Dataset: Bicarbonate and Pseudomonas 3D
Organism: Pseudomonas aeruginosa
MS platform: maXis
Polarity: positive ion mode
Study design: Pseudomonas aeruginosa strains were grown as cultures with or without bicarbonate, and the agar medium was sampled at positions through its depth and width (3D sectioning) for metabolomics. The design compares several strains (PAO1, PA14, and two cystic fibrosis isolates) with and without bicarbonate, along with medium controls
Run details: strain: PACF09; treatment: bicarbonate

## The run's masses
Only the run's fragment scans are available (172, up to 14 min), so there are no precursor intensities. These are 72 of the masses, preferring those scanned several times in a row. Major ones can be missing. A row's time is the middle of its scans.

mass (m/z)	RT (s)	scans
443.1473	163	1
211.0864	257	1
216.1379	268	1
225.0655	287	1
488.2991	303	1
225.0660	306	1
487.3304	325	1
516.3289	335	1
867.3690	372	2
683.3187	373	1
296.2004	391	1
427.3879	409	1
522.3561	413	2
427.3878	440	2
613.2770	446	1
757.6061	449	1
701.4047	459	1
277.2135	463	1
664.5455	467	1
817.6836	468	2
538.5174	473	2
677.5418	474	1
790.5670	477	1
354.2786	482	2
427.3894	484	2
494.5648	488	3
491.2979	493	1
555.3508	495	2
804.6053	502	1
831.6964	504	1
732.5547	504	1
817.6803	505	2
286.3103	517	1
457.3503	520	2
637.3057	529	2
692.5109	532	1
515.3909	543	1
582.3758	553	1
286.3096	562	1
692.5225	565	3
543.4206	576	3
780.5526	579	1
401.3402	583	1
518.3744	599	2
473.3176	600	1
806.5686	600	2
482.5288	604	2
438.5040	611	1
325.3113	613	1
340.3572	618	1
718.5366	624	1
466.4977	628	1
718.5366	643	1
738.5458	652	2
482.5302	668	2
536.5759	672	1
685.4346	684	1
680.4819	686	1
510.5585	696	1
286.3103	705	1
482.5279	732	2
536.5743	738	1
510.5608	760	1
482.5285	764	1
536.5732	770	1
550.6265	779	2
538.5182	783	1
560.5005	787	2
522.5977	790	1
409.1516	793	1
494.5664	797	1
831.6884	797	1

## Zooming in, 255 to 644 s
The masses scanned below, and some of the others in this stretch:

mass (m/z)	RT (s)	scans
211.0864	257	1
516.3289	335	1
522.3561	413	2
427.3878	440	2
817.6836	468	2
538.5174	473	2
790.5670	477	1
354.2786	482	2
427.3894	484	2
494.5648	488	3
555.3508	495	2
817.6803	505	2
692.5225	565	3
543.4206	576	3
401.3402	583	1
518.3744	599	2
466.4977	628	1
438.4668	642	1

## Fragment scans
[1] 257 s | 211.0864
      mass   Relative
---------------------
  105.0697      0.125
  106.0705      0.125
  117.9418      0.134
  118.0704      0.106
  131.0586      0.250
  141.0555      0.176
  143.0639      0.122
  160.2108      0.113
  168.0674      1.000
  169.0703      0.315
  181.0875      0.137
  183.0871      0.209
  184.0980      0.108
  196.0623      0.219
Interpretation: Ion C13H11N2O+, likely [M+H]+ of C13H10N2O; structure open. Some main peaks are unassigned, so the spectrum may be mixed.

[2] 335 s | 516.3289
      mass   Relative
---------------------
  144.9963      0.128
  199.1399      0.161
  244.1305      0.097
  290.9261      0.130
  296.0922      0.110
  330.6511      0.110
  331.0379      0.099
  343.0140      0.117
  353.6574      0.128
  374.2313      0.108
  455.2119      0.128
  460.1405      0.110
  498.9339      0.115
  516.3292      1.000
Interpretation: Composition C28H47NNaO6+; not identified further. Another ion of the same compound would help confirm this. Some main peaks are unassigned, so the spectrum may be mixed.

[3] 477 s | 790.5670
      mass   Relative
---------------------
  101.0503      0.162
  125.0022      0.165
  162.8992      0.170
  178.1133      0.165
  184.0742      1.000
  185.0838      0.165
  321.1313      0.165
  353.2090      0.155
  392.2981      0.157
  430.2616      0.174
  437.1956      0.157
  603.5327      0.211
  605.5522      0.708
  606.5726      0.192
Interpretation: Unknown.

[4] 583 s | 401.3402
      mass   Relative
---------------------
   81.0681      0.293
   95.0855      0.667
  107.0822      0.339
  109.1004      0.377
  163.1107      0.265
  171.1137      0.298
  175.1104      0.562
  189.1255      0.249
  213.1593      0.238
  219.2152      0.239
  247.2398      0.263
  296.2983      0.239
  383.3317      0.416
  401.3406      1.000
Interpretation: Composition C27H45O2+; not identified further.

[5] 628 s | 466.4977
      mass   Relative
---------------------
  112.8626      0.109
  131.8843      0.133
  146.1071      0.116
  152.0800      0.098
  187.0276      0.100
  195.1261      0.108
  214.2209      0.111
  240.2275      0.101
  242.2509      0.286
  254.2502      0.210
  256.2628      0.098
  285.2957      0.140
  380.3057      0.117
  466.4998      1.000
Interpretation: Best ion formula, uncertain: C31H64NO+. This scan alone may not settle the call. Some main peaks are unassigned, so the spectrum may be mixed.

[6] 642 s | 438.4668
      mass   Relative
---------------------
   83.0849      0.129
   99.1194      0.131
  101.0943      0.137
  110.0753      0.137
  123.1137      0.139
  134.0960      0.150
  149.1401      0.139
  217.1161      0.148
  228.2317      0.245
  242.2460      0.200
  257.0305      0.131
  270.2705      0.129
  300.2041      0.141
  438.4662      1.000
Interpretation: Best ion formula, uncertain: C29H60NO+. Some main peaks are unassigned, so the spectrum may be mixed.

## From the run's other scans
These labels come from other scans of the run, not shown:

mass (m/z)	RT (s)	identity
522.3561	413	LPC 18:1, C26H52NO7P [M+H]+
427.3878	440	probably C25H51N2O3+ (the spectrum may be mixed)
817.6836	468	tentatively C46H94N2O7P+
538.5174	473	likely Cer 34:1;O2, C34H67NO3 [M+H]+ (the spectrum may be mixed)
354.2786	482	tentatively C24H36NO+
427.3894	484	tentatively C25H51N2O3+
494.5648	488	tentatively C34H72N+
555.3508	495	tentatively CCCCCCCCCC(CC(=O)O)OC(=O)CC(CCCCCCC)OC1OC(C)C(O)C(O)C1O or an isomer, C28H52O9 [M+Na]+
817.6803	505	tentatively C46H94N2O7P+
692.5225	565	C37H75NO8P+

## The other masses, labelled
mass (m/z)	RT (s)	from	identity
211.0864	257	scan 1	probably C13H10N2O [M+H]+ (the spectrum may be mixed)
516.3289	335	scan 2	probably C28H47NNaO6+ (the spectrum may be mixed)
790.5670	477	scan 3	unknown
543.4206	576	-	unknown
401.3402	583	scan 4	probably C27H45O2+
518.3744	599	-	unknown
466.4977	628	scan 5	tentatively C31H64NO+ (the spectrum may be mixed)
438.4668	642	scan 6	tentatively C29H60NO+ (the spectrum may be mixed)